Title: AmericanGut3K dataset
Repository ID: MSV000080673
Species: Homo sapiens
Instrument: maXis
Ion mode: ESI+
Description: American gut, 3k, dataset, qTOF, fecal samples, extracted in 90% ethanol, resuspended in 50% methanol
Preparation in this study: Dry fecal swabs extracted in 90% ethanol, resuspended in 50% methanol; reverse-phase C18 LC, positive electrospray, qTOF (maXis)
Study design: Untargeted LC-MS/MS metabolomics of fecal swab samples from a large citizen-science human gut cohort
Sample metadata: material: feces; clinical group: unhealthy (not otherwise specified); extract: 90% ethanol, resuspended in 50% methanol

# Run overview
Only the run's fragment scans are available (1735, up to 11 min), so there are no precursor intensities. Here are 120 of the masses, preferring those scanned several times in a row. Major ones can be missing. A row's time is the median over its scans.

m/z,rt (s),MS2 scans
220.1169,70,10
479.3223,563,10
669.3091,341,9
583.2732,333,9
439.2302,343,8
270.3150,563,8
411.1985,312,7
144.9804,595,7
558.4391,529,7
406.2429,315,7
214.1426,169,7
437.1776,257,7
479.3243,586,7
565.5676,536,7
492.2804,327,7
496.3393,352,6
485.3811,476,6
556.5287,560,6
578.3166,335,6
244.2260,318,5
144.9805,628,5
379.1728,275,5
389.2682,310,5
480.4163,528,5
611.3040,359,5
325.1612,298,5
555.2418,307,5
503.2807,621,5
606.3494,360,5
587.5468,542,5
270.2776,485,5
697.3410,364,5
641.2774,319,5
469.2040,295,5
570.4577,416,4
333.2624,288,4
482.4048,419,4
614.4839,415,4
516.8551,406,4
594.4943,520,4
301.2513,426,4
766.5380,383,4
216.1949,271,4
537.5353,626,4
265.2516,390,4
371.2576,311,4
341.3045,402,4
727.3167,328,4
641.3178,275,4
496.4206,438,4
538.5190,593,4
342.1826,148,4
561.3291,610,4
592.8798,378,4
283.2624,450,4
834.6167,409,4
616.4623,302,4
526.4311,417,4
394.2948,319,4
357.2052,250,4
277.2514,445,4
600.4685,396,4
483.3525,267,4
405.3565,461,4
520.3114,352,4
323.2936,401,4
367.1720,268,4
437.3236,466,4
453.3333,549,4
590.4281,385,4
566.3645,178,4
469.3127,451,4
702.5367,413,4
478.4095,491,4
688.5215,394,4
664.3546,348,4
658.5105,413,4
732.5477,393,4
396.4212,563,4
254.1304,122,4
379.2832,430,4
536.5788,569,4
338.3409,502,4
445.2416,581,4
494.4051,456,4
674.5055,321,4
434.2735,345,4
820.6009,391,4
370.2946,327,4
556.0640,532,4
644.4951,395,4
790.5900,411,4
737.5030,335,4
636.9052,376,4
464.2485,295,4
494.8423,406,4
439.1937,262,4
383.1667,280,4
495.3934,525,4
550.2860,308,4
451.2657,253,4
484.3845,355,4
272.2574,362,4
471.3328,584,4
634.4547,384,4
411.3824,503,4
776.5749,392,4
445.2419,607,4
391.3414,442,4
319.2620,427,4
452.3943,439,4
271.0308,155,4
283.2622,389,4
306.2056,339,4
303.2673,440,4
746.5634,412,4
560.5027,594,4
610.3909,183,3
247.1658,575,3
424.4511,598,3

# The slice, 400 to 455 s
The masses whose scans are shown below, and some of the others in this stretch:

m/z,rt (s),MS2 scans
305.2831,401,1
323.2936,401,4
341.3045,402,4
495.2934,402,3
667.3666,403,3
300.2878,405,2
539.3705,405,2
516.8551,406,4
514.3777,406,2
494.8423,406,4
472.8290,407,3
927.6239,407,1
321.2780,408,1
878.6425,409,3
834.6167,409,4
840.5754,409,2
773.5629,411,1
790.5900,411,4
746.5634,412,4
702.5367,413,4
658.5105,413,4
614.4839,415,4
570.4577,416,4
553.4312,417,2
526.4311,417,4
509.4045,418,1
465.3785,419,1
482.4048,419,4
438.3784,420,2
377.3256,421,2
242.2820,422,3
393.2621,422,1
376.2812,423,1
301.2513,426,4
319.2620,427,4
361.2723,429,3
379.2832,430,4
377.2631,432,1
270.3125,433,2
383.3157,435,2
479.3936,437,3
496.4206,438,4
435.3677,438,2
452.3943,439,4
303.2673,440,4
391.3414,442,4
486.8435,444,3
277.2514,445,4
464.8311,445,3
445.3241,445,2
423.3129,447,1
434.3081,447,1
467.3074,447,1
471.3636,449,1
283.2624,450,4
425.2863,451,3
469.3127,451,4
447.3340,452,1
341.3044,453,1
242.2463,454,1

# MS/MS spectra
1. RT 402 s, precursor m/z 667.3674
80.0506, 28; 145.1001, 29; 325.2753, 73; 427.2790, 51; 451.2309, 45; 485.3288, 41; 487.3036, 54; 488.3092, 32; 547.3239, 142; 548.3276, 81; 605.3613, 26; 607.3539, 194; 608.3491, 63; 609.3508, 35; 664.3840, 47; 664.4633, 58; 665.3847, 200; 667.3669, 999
Losses from the precursor: C6H12O6 to 487.3036. Fragments with one fitting formula: 145.1001 C11H13+. No confident formula. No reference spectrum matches.

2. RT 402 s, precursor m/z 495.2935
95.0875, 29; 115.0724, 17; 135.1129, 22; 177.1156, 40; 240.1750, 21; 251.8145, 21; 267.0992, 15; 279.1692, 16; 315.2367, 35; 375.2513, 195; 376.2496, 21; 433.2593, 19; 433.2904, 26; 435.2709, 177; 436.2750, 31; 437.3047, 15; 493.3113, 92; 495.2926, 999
Ion formula probably C25H44NaO8+. (p = 0.60).
Peak assignments:
- 433.2904 = C24H42NaO5+ (loss of CH2O3)
- 435.2709 = C23H40NaO6+ (loss of C2H4O2)
- 495.2926 = C25H44NaO8+ precursor

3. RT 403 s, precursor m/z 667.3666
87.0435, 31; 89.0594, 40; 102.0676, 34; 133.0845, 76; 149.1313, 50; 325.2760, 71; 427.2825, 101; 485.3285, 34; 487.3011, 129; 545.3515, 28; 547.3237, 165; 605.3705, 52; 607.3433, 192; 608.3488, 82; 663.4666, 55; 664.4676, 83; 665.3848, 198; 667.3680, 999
Losses from the precursor: C2H4O2 to 607.3433, C6H12O6 to 487.3011. Fragments with one fitting formula: 89.0594 C4H9O2+, 87.0435 C4H7O2+. No confident formula. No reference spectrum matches.

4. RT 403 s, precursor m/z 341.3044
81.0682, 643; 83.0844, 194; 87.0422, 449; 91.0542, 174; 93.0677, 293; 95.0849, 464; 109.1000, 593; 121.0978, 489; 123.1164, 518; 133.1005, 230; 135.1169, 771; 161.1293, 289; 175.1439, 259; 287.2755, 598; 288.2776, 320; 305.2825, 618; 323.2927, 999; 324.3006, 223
Likely formula C21H40O3 ([M+H]+, ion C21H41O3+). (p = 0.95).
Chance of each structure for C21H40O3 [M+H]+:
- henicosa-12,15-diene-1,2,4-triol, CCCCCC=CCC=CCCCCCCCC(O)CC(O)CO, p=27%
- henicosa-12,15-diene-1,2,3-triol, CCCCCC=CCC=CCCCCCCCCC(O)C(O)CO, p=5%
- not listed, p=68%
Peak assignments:
- 83.0844 = C6H11+
- 91.0542 = C7H7+
- 95.0849 = C7H11+
- 109.1000 = C8H13+
- 123.1164 = C9H15+
- 133.1005 = C10H13+
- 135.1169 = C10H15+
- 305.2825 = C21H37O+ (loss of 2 H2O)
- 323.2927 = C21H39O2+ (loss of H2O)

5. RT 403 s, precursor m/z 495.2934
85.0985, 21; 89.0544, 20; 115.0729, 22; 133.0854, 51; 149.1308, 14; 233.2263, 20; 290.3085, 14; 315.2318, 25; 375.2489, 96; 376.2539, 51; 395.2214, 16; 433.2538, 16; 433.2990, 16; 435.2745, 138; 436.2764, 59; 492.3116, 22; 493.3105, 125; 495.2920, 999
Ion formula probably C25H44NaO8+. This scan alone may not settle the call. (p = 0.78).
Peak assignments:
- 133.0854 = C6H13O3+
- 233.2263 = C17H29+
- 375.2489 = C21H36NaO4+
- 433.2538 = C23H38NaO6+ (loss of C2H6O2)
- 435.2745 = C25H39O6+
- 495.2920 = C25H44NaO8+ precursor

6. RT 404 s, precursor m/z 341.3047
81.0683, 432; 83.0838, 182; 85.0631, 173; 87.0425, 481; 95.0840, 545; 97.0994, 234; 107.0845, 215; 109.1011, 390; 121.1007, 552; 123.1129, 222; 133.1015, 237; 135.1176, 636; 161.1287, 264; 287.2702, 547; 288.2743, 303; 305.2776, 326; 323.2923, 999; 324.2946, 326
Ion formula C21H41O3+; adduct and structure open. This scan alone may not settle the call.

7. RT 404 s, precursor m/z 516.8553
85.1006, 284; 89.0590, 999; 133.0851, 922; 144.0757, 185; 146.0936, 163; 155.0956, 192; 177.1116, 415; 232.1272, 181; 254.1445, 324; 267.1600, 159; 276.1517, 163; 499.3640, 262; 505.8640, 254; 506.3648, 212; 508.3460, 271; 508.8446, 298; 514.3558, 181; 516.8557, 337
Fragments with one fitting formula: 144.0757 C5H10N3O2+, 89.0590 C4H9O2+, 85.1006 C6H13+. No confident formula. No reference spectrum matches.

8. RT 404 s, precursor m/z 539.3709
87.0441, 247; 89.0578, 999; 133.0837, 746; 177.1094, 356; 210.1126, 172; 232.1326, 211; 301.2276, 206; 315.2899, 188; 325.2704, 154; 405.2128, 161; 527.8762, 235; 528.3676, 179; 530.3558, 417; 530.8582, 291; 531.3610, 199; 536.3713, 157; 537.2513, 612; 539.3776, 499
Ion formula probably C27H53O10+. What was isolated is the M+2 isotope of that ion.

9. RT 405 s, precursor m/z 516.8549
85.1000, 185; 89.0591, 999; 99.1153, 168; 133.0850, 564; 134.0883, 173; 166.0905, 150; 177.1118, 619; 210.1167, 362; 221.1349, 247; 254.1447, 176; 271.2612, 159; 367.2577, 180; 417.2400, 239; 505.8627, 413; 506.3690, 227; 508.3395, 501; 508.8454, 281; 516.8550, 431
Fragments with one fitting formula: 89.0591 C4H9O2+, 85.1000 C6H13+. No confident formula. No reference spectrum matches.

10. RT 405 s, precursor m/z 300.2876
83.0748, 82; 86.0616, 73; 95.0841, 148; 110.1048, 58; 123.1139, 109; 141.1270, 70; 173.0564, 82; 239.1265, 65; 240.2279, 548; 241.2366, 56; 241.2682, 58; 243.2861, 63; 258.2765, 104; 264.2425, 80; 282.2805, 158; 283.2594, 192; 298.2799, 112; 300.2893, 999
Ion formula C18H38NO2+; adduct and structure open. This scan alone may not settle the call.

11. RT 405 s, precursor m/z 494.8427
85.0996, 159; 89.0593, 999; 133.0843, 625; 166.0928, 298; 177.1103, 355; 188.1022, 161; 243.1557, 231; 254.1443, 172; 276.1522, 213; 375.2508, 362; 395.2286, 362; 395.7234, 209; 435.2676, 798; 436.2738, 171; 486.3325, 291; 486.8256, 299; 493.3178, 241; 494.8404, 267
Fragments with one fitting formula: 89.0593 C4H9O2+. No confident formula. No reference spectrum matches.

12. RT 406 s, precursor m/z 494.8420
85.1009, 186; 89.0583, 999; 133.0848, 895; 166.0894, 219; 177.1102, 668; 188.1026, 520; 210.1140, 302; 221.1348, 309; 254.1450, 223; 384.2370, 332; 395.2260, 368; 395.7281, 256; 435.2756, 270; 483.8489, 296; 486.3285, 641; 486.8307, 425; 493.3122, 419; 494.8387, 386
Fragments with one fitting formula: 85.1009 C6H13+. No confident formula. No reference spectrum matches.

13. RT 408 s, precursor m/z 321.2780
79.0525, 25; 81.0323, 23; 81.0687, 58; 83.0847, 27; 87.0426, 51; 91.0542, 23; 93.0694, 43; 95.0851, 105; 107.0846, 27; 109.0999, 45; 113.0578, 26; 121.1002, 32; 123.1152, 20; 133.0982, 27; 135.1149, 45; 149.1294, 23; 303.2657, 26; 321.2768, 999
Ion formula C21H37O2+; adduct and structure open. (p = 1.00).
Peak assignments:
- 81.0323 = C5H5O+
- 81.0687 = C6H9+
- 83.0847 = C6H11+
- 91.0542 = C7H7+
- 93.0694 = C7H9+
- 95.0851 = C7H11+
- 107.0846 = C8H11+
- 121.1002 = C9H13+
- 303.2657 = C21H35O+ (loss of H2O)
- 321.2768 = C21H37O2+ precursor

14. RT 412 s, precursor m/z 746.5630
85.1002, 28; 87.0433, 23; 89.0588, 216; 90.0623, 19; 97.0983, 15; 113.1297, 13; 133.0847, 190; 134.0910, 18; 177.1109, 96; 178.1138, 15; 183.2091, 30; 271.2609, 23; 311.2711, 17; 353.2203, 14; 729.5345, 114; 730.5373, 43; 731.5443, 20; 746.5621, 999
Likely formula C37H76O13 ([M+NH4]+, ion C37H80NO13+). (p = 0.95). Class: Organooxygen compounds.
Chance of each structure for C37H76O13 [M+NH4]+:
- CCCCCCCCCCCCCOCCOCCOCCOCCOCCOCCOCCOCCOCCOCCOCCOCCO, p=34%
- CC(C)CCCCCCCCCCOCCOCCOCCOCCOCCOCCOCCOCCOCCOCCOCCOCCO, p=6%
- not listed, p=60%
Peak assignments:
- 85.1002 = C6H13+
- 87.0433 = C4H7O2+
- 89.0588 = C4H9O2+
- 133.0847 = C6H13O3+
- 271.2609 = C17H35O2+
- 311.2711 = C23H35+
- 729.5345 = C37H77O13+ (loss of NH3)
- 746.5621 = C37H80NO13+ precursor

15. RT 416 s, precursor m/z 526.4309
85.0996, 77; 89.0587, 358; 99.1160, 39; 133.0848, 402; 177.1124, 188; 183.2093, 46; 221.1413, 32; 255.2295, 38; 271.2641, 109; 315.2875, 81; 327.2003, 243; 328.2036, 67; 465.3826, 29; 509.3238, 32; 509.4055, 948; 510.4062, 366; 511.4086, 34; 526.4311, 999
Likely formula C27H56O8 ([M+NH4]+, ion C27H60NO8+). (p = 0.91).
Chance of each structure for C27H56O8 [M+NH4]+:
- CCCCCCCCCCCCCOCCOCCOCCOCCOCCOCCOCCO, p=23%
- CC(C)CCCCCCCCCCOCCOCCOCCOCCOCCOCCOCCO, p=16%
- not listed, p=61%
Peak assignments:
- 99.1160 = C7H15+
- 183.2093 = C13H27+
- 271.2641 = C17H35O2+
- 327.2003 = C14H31O8+
- 509.4055 = C27H57O8+ (loss of NH3)
- 526.4311 = C27H60NO8+ precursor

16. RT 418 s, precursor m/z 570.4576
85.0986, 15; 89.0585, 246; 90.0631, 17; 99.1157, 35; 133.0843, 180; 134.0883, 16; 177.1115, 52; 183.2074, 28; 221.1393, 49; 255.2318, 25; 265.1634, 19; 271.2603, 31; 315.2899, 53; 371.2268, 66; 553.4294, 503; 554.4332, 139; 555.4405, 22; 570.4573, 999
Likely formula C29H60O9 ([M+NH4]+, ion C29H64NO9+). (p = 0.95).
Chance of each structure for C29H60O9 [M+NH4]+:
- CCCCCCCCCCCCCOCCOCCOCCOCCOCCOCCOCCOCCO, p=33%
- CC(C)CCCCCCCCCCOCCOCCOCCOCCOCCOCCOCCOCCO, p=7%
- not listed, p=60%
Peak assignments:
- 89.0585 = C4H9O2+
- 99.1157 = C7H15+
- 221.1393 = C10H21O5+
- 255.2318 = C16H31O2+
- 371.2268 = C16H35O9+
- 553.4294 = C29H61O9+ (loss of NH3)
- 570.4573 = C29H64NO9+ precursor

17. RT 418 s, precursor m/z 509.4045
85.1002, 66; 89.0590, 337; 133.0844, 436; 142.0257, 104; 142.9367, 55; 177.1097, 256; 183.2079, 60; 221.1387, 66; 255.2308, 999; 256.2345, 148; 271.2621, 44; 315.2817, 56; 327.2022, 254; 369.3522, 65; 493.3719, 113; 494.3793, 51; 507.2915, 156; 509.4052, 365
Elutes with scan 15, and the two masses fit one molecule, C27H56O8, as [M+NH4]+ there and [M+H]+ here. That would make the ion C27H57O8+.
Chance of each structure for C27H56O8 [M+H]+:
- CCCCCCCCCCCCCOCCOCCOCCOCCOCCOCCOCCO, p=20%
- CC(C)CCCCCCCCCCOCCOCCOCCOCCOCCOCCOCCO, p=5%
- not listed, p=75%
Peak assignments:
- 85.1002 = C6H13+
- 142.0257 = C6H6O4+•
- 255.2308 = C16H31O2+
- 271.2621 = C17H35O2+
- 327.2022 = C14H31O8+
- 493.3719 = C26H53O8+ (loss of CH4)
- 509.4052 = C27H57O8+ precursor

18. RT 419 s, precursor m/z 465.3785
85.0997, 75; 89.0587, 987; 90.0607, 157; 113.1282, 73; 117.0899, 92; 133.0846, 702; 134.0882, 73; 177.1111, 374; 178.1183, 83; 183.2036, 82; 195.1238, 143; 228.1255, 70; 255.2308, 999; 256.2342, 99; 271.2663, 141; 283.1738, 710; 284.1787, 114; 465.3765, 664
Likely formula C25H52O7 ([M+H]+, ion C25H53O7+). (p = 0.96).
Chance of each structure for C25H52O7 [M+H]+:
- CCCCCCCCCCCCCOCCOCCOCCOCCOCCOCCO, p=26%
- CC(C)CCCCCCCCCCOCCOCCOCCOCCOCCOCCO, p=4%
- not listed, p=70%
Peak assignments:
- 117.0899 = C6H13O2+
- 255.2308 = C16H31O2+
- 283.1738 = C12H27O7+
- 465.3765 = C25H53O7+ precursor

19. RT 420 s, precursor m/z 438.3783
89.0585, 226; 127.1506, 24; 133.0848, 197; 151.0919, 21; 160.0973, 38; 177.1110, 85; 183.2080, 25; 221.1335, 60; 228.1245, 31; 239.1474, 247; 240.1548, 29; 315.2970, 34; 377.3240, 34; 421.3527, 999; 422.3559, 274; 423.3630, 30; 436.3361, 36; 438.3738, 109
Likely formula C23H48O6 ([M+NH4]+, ion C23H52NO6+). (p = 0.96).
Chance of each structure for C23H48O6 [M+NH4]+:
- 2-[2-[2-[2-(2-tridecoxyethoxy)ethoxy]ethoxy]ethoxy]ethanol, CCCCCCCCCCCCCOCCOCCOCCOCCOCCO, p=37%
- CCCCCCCCCCC(C)COCCOCCOCCOCCOCCO (in silico), p=3%
- not listed, p=60%
Peak assignments:
- 239.1474 = C10H23O6+
- 421.3527 = C23H49O6+ (loss of NH3)
- 438.3738 = C23H52NO6+ precursor

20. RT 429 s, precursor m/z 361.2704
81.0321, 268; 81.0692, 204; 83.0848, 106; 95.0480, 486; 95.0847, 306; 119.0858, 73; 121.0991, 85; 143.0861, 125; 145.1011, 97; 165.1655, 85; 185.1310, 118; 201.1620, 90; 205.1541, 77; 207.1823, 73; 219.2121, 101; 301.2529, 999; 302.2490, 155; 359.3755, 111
Ion formula C21H38NaO3+; adduct and structure open. Another ion of the same compound would help confirm this. (p = 0.91).
Peak assignments:
- 81.0692 = C6H9+
- 83.0848 = C6H11+
- 95.0480 = C6H7O+
- 95.0847 = C7H11+
- 119.0858 = C9H11+
- 143.0861 = C11H11+
- 145.1011 = C11H13+
- 185.1310 = C14H17+
- 301.2529 = C21H33O+

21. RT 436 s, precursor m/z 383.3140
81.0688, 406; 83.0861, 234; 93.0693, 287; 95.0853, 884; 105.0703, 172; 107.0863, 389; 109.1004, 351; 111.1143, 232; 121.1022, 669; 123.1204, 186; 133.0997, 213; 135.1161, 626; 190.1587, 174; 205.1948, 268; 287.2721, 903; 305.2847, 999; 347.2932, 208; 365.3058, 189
Likely formula C23H42O4 ([M+H]+, ion C23H43O4+). (p = 0.91). Class: Fatty Acyls.
Chance of each structure for C23H42O4 [M+H]+:
- 2,4-dihydroxyhenicosa-12,15-dienyl acetate, CCCCCC=CCC=CCCCCCCCC(O)CC(O)COC(C)=O, p=37%
- not listed, p=63%
Peak assignments:
- 81.0688 = C6H9+
- 83.0861 = C6H11+
- 93.0693 = C7H9+
- 95.0853 = C7H11+
- 105.0703 = C8H9+
- 107.0863 = C8H11+
- 109.1004 = C8H13+
- 135.1161 = C10H15+
- 205.1948 = C15H25+
- 287.2721 = C21H35+
- 305.2847 = C21H37O+ (loss of C2H6O3)
- 347.2932 = C23H39O2+ (loss of 2 H2O)
- 365.3058 = C23H41O3+ (loss of H2O)

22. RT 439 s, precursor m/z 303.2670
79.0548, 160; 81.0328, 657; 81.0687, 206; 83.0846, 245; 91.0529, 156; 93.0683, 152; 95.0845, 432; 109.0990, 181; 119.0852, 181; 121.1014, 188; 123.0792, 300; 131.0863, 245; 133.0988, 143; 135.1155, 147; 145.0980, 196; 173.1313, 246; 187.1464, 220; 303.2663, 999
Ion formula C21H35O+; adduct and structure open. (p = 1.00).
Chance of each structure for C21H34O [M+H]+:
- 2-[(8Z,11Z)-heptadeca-8,11-dienyl]furan, CCCCCC=CCC=CCCCCCCCc1ccco1, p=11%
- not listed, p=89%
Peak assignments:
- 79.0548 = C6H7+
- 81.0328 = C5H5O+
- 81.0687 = C6H9+
- 83.0846 = C6H11+
- 95.0845 = C7H11+
- 119.0852 = C9H11+
- 121.1014 = C9H13+
- 123.0792 = C8H11O+
- 173.1313 = C13H17+
- 303.2663 = C21H35O+ precursor

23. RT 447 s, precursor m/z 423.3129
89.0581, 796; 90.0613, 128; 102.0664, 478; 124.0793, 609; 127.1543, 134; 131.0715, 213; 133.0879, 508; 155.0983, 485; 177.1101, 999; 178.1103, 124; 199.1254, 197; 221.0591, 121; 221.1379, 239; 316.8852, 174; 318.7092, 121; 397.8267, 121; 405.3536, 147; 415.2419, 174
Ion formula probably C25H43O5+. This scan alone may not settle the call. Some main peaks are unassigned, so the spectrum may be mixed.

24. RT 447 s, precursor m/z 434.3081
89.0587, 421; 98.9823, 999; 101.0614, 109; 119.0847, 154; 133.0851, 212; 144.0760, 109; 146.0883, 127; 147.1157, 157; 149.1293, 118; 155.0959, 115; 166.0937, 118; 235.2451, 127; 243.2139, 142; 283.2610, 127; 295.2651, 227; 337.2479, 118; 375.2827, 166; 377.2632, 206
Fragments with one fitting formula: 144.0760 C5H10N3O2+, 119.0847 C9H11+, 89.0587 C4H9O2+. No confident formula. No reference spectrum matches.

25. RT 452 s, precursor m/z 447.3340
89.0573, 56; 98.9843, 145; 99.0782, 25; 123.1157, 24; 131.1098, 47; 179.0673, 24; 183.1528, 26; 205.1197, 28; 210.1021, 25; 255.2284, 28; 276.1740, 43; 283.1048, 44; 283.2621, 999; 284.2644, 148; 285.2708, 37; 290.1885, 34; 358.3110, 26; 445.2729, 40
Tentatively 2-[2-[2-(2-hexadecanoyloxyethoxy)ethoxy]ethoxy]acetic acid, CCCCCCCCCCCCCCCC(=O)OCCOCCOCCOCC(=O)O or a related isomer (C24H46O7, [M+H]+). (p = 0.65).
Peak assignments:
- 283.2621 = C18H35O2+

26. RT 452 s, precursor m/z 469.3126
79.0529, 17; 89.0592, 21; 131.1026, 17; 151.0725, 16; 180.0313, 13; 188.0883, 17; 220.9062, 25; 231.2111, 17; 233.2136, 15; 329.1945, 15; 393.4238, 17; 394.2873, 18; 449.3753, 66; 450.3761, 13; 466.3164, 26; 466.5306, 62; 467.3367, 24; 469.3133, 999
Comes out with scan 25, and the two masses fit one molecule, C24H46O7, as [M+H]+ there and [M+Na]+ here. From this scan alone: Ion formula probably C26H45O7+. This scan alone may not settle the call.

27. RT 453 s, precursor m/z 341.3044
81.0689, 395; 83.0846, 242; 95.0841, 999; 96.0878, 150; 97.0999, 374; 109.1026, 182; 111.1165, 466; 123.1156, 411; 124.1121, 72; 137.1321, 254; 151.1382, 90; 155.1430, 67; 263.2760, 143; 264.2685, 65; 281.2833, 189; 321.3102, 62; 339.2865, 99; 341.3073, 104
Likely formula C21H40O3 ([M+H]+, ion C21H41O3+). This scan alone may not settle the call. (p = 0.70).
Peak assignments:
- 81.0689 = C6H9+
- 83.0846 = C6H11+
- 111.1165 = C8H15+
- 123.1156 = C9H15+
- 137.1321 = C10H17+
- 155.1430 = C10H19O+
- 281.2833 = C19H37O+ (loss of C2H4O2)
- 341.3073 = C21H41O3+ precursor

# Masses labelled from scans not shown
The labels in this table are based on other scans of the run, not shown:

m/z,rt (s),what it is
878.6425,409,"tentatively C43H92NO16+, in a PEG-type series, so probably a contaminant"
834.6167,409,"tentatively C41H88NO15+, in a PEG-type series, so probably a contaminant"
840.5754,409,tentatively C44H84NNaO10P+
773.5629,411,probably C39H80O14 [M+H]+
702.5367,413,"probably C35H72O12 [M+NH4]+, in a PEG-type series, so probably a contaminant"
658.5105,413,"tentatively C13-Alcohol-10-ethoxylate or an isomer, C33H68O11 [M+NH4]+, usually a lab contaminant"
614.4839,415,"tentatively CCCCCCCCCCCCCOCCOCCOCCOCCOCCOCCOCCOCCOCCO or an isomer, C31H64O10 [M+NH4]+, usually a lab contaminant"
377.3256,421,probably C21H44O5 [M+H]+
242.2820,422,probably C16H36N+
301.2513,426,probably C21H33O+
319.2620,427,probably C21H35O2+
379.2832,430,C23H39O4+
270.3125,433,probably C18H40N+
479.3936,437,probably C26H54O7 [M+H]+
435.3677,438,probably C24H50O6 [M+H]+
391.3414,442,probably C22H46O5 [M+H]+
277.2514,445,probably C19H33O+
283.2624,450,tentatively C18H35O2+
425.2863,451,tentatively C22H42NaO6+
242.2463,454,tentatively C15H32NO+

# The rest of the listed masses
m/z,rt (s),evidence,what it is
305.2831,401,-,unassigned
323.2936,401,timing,probably [M+H-H2O]+ of the molecule that gives 341.3045 (C21H40O3)
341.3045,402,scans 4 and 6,probably C21H40O3 [M+H]+
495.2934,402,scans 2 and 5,tentatively C25H44NaO8+
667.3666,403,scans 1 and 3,unassigned
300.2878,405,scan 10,probably C18H38NO2+
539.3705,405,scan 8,perhaps an isotope peak of C27H53O10+
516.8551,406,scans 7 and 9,unassigned
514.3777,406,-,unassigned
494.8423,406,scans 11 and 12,unassigned
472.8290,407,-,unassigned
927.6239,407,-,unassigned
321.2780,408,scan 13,C21H37O2+
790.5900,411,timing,probably [M+NH4]+ of the molecule that gives 773.5629 (C39H80O14)
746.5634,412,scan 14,"probably C37H76O13 [M+NH4]+, in a PEG-type series, so probably a contaminant"
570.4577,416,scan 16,"probably C29H60O9 [M+NH4]+, in a PEG-type series, so probably a contaminant"
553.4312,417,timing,"probably [M+H]+ of the molecule that gives 570.4577 (C29H60O9), in a PEG-type series, so probably a contaminant"
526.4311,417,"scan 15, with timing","probably [M+NH4]+ of the molecule that gives 509.4045 (C27H56O8), in a PEG-type series, so probably a contaminant"
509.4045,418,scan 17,"probably C27H56O8 [M+H]+, in a PEG-type series, so probably a contaminant"
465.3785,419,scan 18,"probably C25H52O7 [M+H]+, in a PEG-type series, so probably a contaminant"
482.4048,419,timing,"probably [M+NH4]+ of the molecule that gives 465.3785 (C25H52O7), in a PEG-type series, so probably a contaminant"
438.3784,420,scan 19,"probably C23H48O6 [M+NH4]+, in a PEG-type series, so probably a contaminant"
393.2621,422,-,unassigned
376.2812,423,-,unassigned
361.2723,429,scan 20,probably C21H38NaO3+
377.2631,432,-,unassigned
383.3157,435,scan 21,probably C23H42O4 [M+H]+
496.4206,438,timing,probably [M+NH4]+ of the molecule that gives 479.3936 (C26H54O7)
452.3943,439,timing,probably [M+NH4]+ of the molecule that gives 435.3677 (C24H50O6)
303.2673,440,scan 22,C21H35O+
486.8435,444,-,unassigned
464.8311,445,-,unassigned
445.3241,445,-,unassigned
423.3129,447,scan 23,tentatively C25H43O5+ (the spectrum may be mixed)
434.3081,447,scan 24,unassigned
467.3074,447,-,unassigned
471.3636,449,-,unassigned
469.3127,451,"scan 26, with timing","tentatively C26H45O7+, though it may just be [M+Na]+ of the molecule that gives 447.3340 (C24H46O7), usually a lab contaminant"
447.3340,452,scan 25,"tentatively 2-[2-[2-(2-hexadecanoyloxyethoxy)ethoxy]ethoxy]acetic acid or an isomer, C24H46O7 [M+H]+, usually a lab contaminant"
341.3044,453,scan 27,probably C21H40O3 [M+H]+

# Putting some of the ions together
- At 402 s, 2 masses probably come from one molecule, C21H40O3: 341.3045 [M+H]+ and 323.2936 [M+H-H2O]+.
- At 411 s, 2 masses probably come from one molecule, C39H80O14: 773.5629 [M+H]+ and 790.5900 [M+NH4]+.
- At 416 s, 2 masses probably come from one molecule, C29H60O9, in a PEG-type series, so probably a contaminant: 570.4577 [M+NH4]+ and 553.4312 [M+H]+.
- At 418 s, 2 masses probably come from one molecule, C27H56O8, in a PEG-type series, so probably a contaminant: 509.4045 [M+H]+ and 526.4311 [M+NH4]+.
- At 419 s, 2 masses probably come from one molecule, C25H52O7, in a PEG-type series, so probably a contaminant: 465.3785 [M+H]+ and 482.4048 [M+NH4]+.
- At 437 s, 2 masses probably come from one molecule, C26H54O7: 479.3936 [M+H]+ and 496.4206 [M+NH4]+.
- At 438 s, 2 masses probably come from one molecule, C24H50O6: 435.3677 [M+H]+ and 452.3943 [M+NH4]+.